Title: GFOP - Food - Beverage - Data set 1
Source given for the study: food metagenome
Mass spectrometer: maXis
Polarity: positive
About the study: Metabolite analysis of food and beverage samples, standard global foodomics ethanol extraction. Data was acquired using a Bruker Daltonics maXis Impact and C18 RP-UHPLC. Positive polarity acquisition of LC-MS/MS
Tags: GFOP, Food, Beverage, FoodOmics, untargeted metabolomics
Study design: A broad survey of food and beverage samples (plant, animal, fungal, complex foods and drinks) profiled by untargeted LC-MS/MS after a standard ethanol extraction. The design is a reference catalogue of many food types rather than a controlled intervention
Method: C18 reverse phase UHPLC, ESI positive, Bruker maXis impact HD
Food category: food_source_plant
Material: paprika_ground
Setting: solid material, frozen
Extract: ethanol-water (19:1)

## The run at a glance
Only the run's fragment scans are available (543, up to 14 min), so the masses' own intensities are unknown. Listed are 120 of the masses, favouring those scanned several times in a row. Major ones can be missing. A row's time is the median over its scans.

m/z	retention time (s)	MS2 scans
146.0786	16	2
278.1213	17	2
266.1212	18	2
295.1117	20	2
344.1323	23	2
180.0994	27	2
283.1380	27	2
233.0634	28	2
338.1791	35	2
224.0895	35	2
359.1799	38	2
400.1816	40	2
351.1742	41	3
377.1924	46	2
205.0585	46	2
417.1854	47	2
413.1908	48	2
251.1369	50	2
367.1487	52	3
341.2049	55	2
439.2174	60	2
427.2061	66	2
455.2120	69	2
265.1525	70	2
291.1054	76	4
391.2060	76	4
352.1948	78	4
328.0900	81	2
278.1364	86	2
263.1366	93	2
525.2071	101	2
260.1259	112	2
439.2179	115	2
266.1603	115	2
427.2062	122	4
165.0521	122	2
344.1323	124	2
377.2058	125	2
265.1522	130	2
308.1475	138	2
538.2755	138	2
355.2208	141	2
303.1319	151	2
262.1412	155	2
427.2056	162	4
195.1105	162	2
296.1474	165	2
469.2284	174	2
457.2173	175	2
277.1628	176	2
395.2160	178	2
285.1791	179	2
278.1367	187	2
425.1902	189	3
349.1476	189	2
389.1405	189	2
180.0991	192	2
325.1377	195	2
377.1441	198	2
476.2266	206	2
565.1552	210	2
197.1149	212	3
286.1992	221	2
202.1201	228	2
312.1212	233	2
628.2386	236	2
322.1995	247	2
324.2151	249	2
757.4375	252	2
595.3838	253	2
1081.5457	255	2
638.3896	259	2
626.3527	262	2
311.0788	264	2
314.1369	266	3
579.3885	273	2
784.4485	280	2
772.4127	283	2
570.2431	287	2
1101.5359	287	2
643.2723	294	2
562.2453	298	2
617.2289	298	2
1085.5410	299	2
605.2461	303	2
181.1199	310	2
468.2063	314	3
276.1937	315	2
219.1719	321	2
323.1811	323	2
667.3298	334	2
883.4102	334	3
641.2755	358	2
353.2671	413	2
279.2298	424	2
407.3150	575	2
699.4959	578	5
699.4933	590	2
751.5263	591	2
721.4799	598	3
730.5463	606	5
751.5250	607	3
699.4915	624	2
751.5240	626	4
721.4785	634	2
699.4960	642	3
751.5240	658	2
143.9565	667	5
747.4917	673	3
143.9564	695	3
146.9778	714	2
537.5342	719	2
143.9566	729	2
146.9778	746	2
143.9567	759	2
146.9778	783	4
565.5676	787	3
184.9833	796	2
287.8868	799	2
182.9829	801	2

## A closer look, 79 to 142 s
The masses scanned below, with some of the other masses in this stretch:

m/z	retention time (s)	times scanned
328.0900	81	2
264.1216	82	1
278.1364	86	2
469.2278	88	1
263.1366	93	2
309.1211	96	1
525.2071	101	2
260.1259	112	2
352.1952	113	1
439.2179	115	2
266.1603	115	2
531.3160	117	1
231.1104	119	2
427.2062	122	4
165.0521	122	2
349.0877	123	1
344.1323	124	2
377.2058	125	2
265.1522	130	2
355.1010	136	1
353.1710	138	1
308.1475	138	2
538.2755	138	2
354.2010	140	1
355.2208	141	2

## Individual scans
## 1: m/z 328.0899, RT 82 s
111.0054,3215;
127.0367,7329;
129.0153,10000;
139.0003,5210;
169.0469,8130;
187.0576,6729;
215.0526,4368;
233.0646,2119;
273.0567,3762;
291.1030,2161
Formula: undetermined. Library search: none.

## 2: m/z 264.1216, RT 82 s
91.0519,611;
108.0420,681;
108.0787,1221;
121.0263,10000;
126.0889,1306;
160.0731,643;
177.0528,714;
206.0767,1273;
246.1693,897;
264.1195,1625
Likely formula C14H17NO4 ([M+H]+, ion C14H18NO4+). Estimated probability 0.77.
Peak assignments: 91.0519 C7H7+; 108.0420 C6H6NO+; 108.0787 C7H10N+; 121.0263 C7H5O2+; 126.0889 C7H12NO+; 160.0731 C10H10NO+; 177.0528 C10H9O3+ (C4H9NO lost); 206.0767 C11H12NO3+ (C3H6O lost); 264.1195 C14H18NO4+ precursor

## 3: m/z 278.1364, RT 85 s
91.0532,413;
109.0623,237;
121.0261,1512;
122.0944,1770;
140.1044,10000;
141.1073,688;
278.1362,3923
Likely formula C15H19NO4 ([M+H]+, ion C15H20NO4+). Estimated probability 1.00.
Peak assignments: 91.0532 C7H7+; 121.0261 C7H5O2+; 122.0944 C8H12N+; 140.1044 C8H14NO+; 278.1362 C15H20NO4+ precursor

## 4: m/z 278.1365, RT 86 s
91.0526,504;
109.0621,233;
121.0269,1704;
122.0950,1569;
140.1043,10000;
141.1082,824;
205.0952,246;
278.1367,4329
Likely formula C15H19NO4 ([M+H]+, ion C15H20NO4+). Estimated probability 1.00. Likely class: Benzene and substituted derivatives.
Peak assignments: 91.0526 C7H7+; 121.0269 C7H5O2+; 122.0950 C8H12N+; 140.1043 C8H14NO+; 278.1367 C15H20NO4+ precursor

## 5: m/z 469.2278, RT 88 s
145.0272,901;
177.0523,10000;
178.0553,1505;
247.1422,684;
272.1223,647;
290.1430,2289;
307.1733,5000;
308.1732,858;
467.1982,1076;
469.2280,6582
Likely formula C21H32N4O8 ([M+H]+, ion C21H33N4O8+). Estimated probability 0.76.
Peak assignments: 145.0272 C9H5O2+; 177.0523 C10H9O3+; 247.1422 C14H19N2O2+; 307.1733 C15H23N4O3+; 308.1732 C19H22N3O+; 469.2280 C21H33N4O8+ precursor

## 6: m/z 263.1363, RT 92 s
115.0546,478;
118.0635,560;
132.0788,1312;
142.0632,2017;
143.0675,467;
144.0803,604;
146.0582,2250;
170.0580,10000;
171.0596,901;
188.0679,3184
Tentatively 2-(2-hydroxypropylamino)-3-(1H-indol-3-yl)propanoic acid, CC(O)CNC(Cc1c[nH]c2ccccc12)C(=O)O or a related isomer (C14H18N2O3, [M+H]+). Estimated probability 0.56.
Peak assignments: 115.0546 C9H7+; 118.0635 C8H8N+; 132.0788 C9H10N+; 142.0632 C10H8N+; 144.0803 C10H10N+; 146.0582 C9H8NO+; 170.0580 C11H8NO+; 188.0679 C11H10NO2+ (C3H9NO lost)

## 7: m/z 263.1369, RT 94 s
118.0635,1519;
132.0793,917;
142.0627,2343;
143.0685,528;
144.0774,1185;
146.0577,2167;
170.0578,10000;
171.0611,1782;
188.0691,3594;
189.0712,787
Tentatively 2-(2-hydroxypropylamino)-3-(1H-indol-3-yl)propanoic acid, CC(O)CNC(Cc1c[nH]c2ccccc12)C(=O)O or a related isomer (C14H18N2O3, [M+H]+). Estimated probability 0.56.
Peak assignments: 118.0635 C8H8N+; 132.0793 C9H10N+; 142.0627 C10H8N+; 146.0577 C9H8NO+; 170.0578 C11H8NO+; 188.0691 C11H10NO2+ (C3H9NO lost)

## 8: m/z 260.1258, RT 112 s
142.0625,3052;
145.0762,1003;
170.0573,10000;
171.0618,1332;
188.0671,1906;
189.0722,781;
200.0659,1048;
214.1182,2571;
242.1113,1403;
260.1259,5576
Likely formula C15H17NO3 ([M+H]+, ion C15H18NO3+). Estimated probability 0.75.
Peak assignments: 142.0625 C10H8N+; 170.0573 C11H8NO+ (C4H10O2 lost); 188.0671 C11H10NO2+ (C4H8O lost); 214.1182 C14H16NO+ (CH2O2 lost); 260.1259 C15H18NO3+ precursor

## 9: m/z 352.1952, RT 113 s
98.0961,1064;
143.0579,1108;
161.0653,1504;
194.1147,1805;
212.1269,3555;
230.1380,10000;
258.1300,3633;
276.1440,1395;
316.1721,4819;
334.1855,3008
Likely formula C15H29NO8 ([M+H]+, ion C15H30NO8+). Estimated probability 0.97.
Peak assignments: 98.0961 C6H12N+; 230.1380 C11H20NO4+; 258.1300 C12H20NO5+; 276.1440 C12H22NO6+ (C3H8O2 lost); 316.1721 C15H26NO6+ (2 H2O lost); 334.1855 C15H28NO7+ (H2O lost)

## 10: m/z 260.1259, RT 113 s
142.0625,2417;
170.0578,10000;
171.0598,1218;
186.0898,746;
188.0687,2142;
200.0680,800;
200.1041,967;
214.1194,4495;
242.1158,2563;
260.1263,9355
Likely formula C15H17NO3 ([M+H]+, ion C15H18NO3+). Estimated probability 0.75.
Peak assignments: 142.0625 C10H8N+; 170.0578 C11H8NO+ (C4H10O2 lost); 186.0898 C12H12NO+ (C3H6O2 lost); 188.0687 C11H10NO2+ (C4H8O lost); 200.0680 C12H10NO2+ (C3H8O lost); 200.1041 C13H14NO+ (C2H4O2 lost); 214.1194 C14H16NO+ (CH2O2 lost); 242.1158 C15H16NO2+ (H2O lost); 260.1263 C15H18NO3+ precursor

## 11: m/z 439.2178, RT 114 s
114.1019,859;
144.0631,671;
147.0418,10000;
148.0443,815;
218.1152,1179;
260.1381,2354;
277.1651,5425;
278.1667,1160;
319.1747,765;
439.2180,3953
Likely formula C20H30N4O7 ([M+H]+, ion C20H31N4O7+). Estimated probability 0.99.
Peak assignments: 114.1019 C5H12N3+; 144.0631 C6H10NO3+; 147.0418 C9H7O2+; 218.1152 C13H16NO2+; 439.2180 C20H31N4O7+ precursor
Structure candidates for C20H30N4O7 [M+H]+, most likely first: 0.15 N=C(NCCCCNC(=O)C=Cc1ccc(O)cc1)NC1OC(CO)C(O)C(O)C1O (in silico); 0.85 something else

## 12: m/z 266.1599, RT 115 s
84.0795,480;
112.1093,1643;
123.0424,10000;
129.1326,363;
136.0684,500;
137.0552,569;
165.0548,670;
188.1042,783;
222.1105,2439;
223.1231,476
Fragments with one fitting formula: 112.1093 C7H14N+. Formula: undetermined. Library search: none.

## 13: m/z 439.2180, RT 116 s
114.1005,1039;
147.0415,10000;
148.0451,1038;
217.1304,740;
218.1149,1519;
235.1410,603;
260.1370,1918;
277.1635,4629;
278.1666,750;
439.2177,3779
Likely formula C20H30N4O7 ([M+H]+, ion C20H31N4O7+). Estimated probability 0.99.
Peak assignments: 114.1005 C5H12N3+; 147.0415 C9H7O2+; 217.1304 C13H17N2O+; 218.1149 C13H16NO2+; 235.1410 C13H19N2O2+; 260.1370 C14H18N3O2+; 277.1635 C14H21N4O2+; 439.2177 C20H31N4O7+ precursor
Structure candidates for C20H30N4O7 [M+H]+, most likely first: 0.15 N=C(NCCCCNC(=O)C=Cc1ccc(O)cc1)NC1OC(CO)C(O)C(O)C1O (in silico); 0.85 something else

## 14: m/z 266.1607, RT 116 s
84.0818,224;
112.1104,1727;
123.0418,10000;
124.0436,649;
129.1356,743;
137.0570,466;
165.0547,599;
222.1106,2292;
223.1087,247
Fragments with one fitting formula: 129.1356 C7H17N2+, 112.1104 C7H14N+. Formula candidates: C12H20N5O2+, score 0.11. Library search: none.

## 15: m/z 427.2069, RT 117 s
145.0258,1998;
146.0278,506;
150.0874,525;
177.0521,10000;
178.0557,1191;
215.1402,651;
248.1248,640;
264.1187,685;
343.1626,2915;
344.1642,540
Likely formula C20H30N2O8 ([M+H]+, ion C20H31N2O8+). Estimated probability 0.93.
Peak assignments: 145.0258 C9H5O2+; 177.0521 C10H9O3+; 215.1402 C15H19O+; 248.1248 C14H18NO3+; 264.1187 C14H18NO4+; 343.1626 C19H23N2O4+
Structure candidates for C20H30N2O8 [M+H]+, most likely first: 0.21 COc1cc(C=CC(=O)NCCCCNCC(=O)C(O)C(O)C(O)CO)ccc1O (in silico); 0.79 something else

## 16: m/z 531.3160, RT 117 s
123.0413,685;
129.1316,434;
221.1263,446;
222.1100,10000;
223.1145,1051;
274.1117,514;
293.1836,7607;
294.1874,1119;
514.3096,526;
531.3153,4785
[M+H]+ of C28H42N4O6, probably Kukoamine A, O=C(CCc1ccc(O)c(O)c1)NCCCNCCCCNCCCNC(=O)CCc1ccc(O)c(O)c1. Estimated probability 0.82. Likely class: Phenols.
Peak assignments: 221.1263 C12H17N2O2+; 222.1100 C12H16NO3+ from *CCCNC(=O)CCc1ccc(O)c(O)c1; 531.3153 C28H43N4O6+ precursor
Structure candidates for C28H42N4O6 [M+H]+, most likely first: 0.82 Kukoamine A, O=C(CCc1ccc(O)c(O)c1)NCCCNCCCCNCCCNC(=O)CCc1ccc(O)c(O)c1; 0.14 Kukoamine B, NCCCN(CCCCNCCCNC(=O)CCc1ccc(O)c(O)c1)C(=O)CCc1ccc(O)c(O)c1; 0.04 something else

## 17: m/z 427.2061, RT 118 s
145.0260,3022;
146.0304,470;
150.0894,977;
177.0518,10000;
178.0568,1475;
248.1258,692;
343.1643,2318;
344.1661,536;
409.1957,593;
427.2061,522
Likely formula C20H30N2O8 ([M+H]+, ion C20H31N2O8+). Estimated probability 0.94.
Peak assignments: 145.0260 C9H5O2+; 150.0894 C9H12NO+; 177.0518 C10H9O3+; 248.1258 C14H18NO3+; 343.1643 C19H23N2O4+; 409.1957 C20H29N2O7+ (H2O lost); 427.2061 C20H31N2O8+ precursor
Structure candidates for C20H30N2O8 [M+H]+, most likely first: 0.21 COc1cc(C=CC(=O)NCCCCNCC(=O)C(O)C(O)C(O)CO)ccc1O (in silico); 0.79 something else

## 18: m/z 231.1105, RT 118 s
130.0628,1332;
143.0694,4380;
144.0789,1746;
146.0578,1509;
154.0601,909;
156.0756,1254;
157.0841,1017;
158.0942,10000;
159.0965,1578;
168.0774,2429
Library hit: Tetrahydroharman-3-carboxylic acid; C13H14N2O2; [M+H]+; CC1NC(C(=O)O)Cc2c1[nH]c1ccccc21.
Peak assignments: 130.0628 C9H8N+ indolylmethyl (quinolinium); 144.0789 C10H10N+ (C3H5NO2 lost); 146.0578 C9H8NO+ (C4H7NO lost); 158.0942 C11H12N+ (C2H3NO2 lost); 168.0774 C12H10N+ (CH5NO2 lost)

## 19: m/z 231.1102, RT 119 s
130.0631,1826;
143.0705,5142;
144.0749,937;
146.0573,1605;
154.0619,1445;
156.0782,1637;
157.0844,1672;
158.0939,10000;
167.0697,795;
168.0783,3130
[M+H]+ of C13H14N2O2, probably Tetrahydroharman-3-carboxylic acid, CC1NC(C(=O)O)Cc2c1[nH]c1ccccc21. Estimated probability 0.73. Likely class: Harmala alkaloids.
Peak assignments: 130.0631 C9H8N+ indolylmethyl (quinolinium); 146.0573 C9H8NO+ (C4H7NO lost); 154.0619 C11H8N+ (C2H7NO2 lost); 156.0782 C11H10N+ (C2H5NO2 lost); 158.0939 C11H12N+ (C2H3NO2 lost); 168.0783 C12H10N+ (CH5NO2 lost)
Structure candidates for C13H14N2O2 [M+H]+, most likely first: 0.73 Tetrahydroharman-3-carboxylic acid, CC1NC(C(=O)O)Cc2c1[nH]c1ccccc21; 0.04 CC1c2c([nH]c3ccccc23)CNC1C(=O)O; 0.23 something else

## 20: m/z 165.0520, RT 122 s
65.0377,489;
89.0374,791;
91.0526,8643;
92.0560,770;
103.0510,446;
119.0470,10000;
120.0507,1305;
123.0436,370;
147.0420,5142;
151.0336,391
Ion formula C9H9O3+; adduct and structure open. Estimated probability 1.00.
Peak assignments: 65.0377 C5H5+; 89.0374 C7H5+ (C2H4O3 lost); 91.0526 C7H7+ (C2H2O3 lost); 119.0470 C8H7O+ (CH2O2 lost); 147.0420 C9H7O2+ (H2O lost)

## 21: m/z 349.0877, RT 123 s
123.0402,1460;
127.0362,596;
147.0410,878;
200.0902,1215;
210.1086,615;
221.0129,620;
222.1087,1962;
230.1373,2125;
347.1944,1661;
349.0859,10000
Ion formula C15H18NaO8+; adduct and structure open. Another ion of the same compound would help confirm this.

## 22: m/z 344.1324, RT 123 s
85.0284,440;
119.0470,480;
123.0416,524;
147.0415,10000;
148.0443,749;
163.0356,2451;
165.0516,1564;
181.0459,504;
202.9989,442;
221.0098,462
Tentatively Coumaroyl Hexoside, O=C(C=Cc1ccc(O)cc1)OC1OC(CO)C(O)C(O)C1O or a related isomer (C15H18O8, [M+NH4]+). Estimated probability 0.55. Likely class: Cinnamic acids and derivatives.
Peak assignments: 85.0284 C4H5O2+; 119.0470 C8H7O+; 123.0416 C7H7O2+; 147.0415 C9H7O2+; 163.0356 C9H7O3+; 165.0516 C9H9O3+; 181.0459 C9H9O4+

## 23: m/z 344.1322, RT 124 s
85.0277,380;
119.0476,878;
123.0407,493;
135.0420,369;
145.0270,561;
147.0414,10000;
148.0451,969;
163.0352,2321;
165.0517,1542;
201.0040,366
Tentatively Coumaroyl Hexoside, O=C(C=Cc1ccc(O)cc1)OC1OC(CO)C(O)C(O)C1O or a related isomer (C15H18O8, [M+NH4]+). Estimated probability 0.55.
Peak assignments: 119.0476 C8H7O+; 145.0270 C9H5O2+; 147.0414 C9H7O2+; 165.0517 C9H9O3+

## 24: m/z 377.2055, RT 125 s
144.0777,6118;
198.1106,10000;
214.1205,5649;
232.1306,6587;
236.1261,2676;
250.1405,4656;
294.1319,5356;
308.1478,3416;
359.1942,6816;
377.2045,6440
Likely formula C20H28N2O5 ([M+H]+, ion C20H29N2O5+). Estimated probability 0.80.
Peak assignments: 144.0777 C10H10N+; 198.1106 C10H16NO3+; 214.1205 C14H16NO+; 232.1306 C14H18NO2+; 236.1261 C13H18NO3+; 250.1405 C14H20NO3+; 294.1319 C15H20NO5+ (C5H9N lost); 308.1478 C16H22NO5+ (C4H7N lost); 359.1942 C20H27N2O4+ (H2O lost); 377.2045 C20H29N2O5+ precursor

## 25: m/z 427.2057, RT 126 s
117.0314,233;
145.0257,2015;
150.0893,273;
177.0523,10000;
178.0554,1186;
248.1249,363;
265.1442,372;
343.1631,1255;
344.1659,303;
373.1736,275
Likely formula C20H30N2O8 ([M+H]+, ion C20H31N2O8+). Estimated probability 0.95.
Peak assignments: 145.0257 C9H5O2+; 177.0523 C10H9O3+; 343.1631 C19H23N2O4+
Structure candidates for C20H30N2O8 [M+H]+, most likely first: 0.21 COc1cc(C=CC(=O)NCCCCNCC(=O)C(O)C(O)C(O)CO)ccc1O (in silico); 0.79 something else

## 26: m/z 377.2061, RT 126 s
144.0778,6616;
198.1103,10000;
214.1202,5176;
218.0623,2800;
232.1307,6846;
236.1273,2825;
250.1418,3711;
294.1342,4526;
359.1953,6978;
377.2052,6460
Likely formula C20H28N2O5 ([M+H]+, ion C20H29N2O5+). Estimated probability 0.79.
Peak assignments: 144.0778 C10H10N+; 198.1103 C10H16NO3+; 214.1202 C14H16NO+; 232.1307 C14H18NO2+; 236.1273 C13H18NO3+; 250.1418 C14H20NO3+; 359.1953 C20H27N2O4+ (H2O lost); 377.2052 C20H29N2O5+ precursor

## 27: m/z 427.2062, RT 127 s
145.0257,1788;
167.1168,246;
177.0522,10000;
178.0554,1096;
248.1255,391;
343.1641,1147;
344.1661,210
Likely formula C20H30N2O8 ([M+H]+, ion C20H31N2O8+). Estimated probability 0.95. Likely class: Cinnamic acids and derivatives.
Peak assignments: 145.0257 C9H5O2+; 177.0522 C10H9O3+; 343.1641 C19H23N2O4+
Structure candidates for C20H30N2O8 [M+H]+, most likely first: 0.21 COc1cc(C=CC(=O)NCCCCNCC(=O)C(O)C(O)C(O)CO)ccc1O (in silico); 0.79 something else

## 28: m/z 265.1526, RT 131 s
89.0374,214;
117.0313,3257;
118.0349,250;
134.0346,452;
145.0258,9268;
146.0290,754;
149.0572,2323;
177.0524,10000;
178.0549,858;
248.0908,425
Feruloylputrescine, C14H20N2O3, [M+H]+, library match (level 2). SMILES COc1cc(C=CC(=O)NCCCCN)ccc1O.
Peak assignments: 89.0374 C7H5+; 117.0313 C8H5O+; 145.0258 C9H5O2+; 149.0572 C9H9O2+ from *C=Cc1ccc(O)c(OC)c1; 177.0524 C10H9O3+ feruloyl acylium

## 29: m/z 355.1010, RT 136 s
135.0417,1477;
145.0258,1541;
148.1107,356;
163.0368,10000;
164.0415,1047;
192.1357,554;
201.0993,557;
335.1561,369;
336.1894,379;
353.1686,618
Ion formula C16H19O9+; adduct and structure open. Another ion of the same compound would help confirm this. Estimated probability 0.93.
Peak assignments: 135.0417 C8H7O2+; 145.0258 C9H5O2+; 163.0368 C9H7O3+

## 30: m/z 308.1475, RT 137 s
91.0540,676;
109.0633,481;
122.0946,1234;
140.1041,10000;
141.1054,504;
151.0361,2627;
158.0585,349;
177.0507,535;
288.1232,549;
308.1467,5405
Likely formula C16H21NO5 ([M+H]+, ion C16H22NO5+). Estimated probability 0.99. Likely class: Benzene and substituted derivatives.
Peak assignments: 91.0540 C7H7+; 109.0633 C7H9O+; 122.0946 C8H12N+; 140.1041 C8H14NO+; 151.0361 C8H7O3+; 177.0507 C10H9O3+; 308.1467 C16H22NO5+ precursor
Structure candidates for C16H21NO5 [M+H]+, most likely first: 0.09 COc1ccc(C(=O)OC2CC3CC(O)C(C2)N3C)cc1O (in silico); 0.06 COc1cc(C(=O)OC2CC3CC(O)C(C2)N3C)ccc1O (in silico); 0.85 something else

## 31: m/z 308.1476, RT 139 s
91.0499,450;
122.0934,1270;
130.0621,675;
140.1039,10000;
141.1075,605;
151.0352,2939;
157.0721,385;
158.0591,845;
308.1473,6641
Likely formula C16H21NO5 ([M+H]+, ion C16H22NO5+). Estimated probability 0.97.
Peak assignments: 122.0934 C8H12N+; 130.0621 C9H8N+; 140.1039 C8H14NO+; 158.0591 C10H8NO+; 308.1473 C16H22NO5+ precursor

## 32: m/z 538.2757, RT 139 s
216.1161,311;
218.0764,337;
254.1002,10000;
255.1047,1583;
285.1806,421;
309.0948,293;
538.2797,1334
Formula candidates: C29H41NNaO7+, score 0.21. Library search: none.

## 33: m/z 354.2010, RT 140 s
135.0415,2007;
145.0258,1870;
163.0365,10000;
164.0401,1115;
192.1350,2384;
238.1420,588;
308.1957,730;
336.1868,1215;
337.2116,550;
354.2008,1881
Losses from the precursor: H2O to 336.1868. Formula candidates: C17H28N3O5+, score 0.64. Top candidate: [M+H]+ of C17H27N3O5. If C17H28N3O5+: assigned ions: 336.1868 C17H26N3O4+, 308.1957 C16H26N3O3+, 238.1420 C13H20NO3+, 192.1350 C12H18NO+, 163.0365 C9H7O3+, 145.0258 C9H5O2+. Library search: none.

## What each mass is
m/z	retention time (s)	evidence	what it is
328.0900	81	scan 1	no label
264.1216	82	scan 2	probably C14H17NO4 [M+H]+
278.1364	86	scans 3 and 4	probably C15H19NO4 [M+H]+
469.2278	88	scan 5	probably C21H32N4O8 [M+H]+
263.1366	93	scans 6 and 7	tentatively 2-(2-hydroxypropylamino)-3-(1H-indol-3-yl)propanoic acid or an isomer, C14H18N2O3 [M+H]+
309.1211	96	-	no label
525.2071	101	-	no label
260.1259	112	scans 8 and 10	probably C15H17NO3 [M+H]+
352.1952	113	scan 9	probably C15H29NO8 [M+H]+
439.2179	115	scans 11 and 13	probably C20H30N4O7 [M+H]+
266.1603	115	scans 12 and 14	no label
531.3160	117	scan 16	likely Kukoamine A, C28H42N4O6 [M+H]+
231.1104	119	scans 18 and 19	putatively Tetrahydroharman-3-carboxylic acid, C13H14N2O2 [M+H]+
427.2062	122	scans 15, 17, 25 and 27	probably C20H30N2O8 [M+H]+
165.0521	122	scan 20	C9H9O3+
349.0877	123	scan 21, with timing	probably [M+Na]+ of the molecule that gives 344.1323 (tentatively Coumaroyl Hexoside or an isomer)
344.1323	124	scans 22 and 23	tentatively Coumaroyl Hexoside or an isomer, C15H18O8 [M+NH4]+
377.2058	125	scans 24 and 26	probably C20H28N2O5 [M+H]+
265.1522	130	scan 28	putatively Feruloylputrescine, C14H20N2O3 [M+H]+
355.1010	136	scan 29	probably C16H19O9+
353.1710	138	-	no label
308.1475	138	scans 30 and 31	probably C16H21NO5 [M+H]+
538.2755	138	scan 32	no label
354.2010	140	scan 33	no label
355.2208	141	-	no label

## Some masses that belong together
- At 124 s, 2 masses probably come from one molecule, tentatively Coumaroyl Hexoside or an isomer (C15H18O8): 344.1323 [M+NH4]+ and 349.0877 [M+Na]+.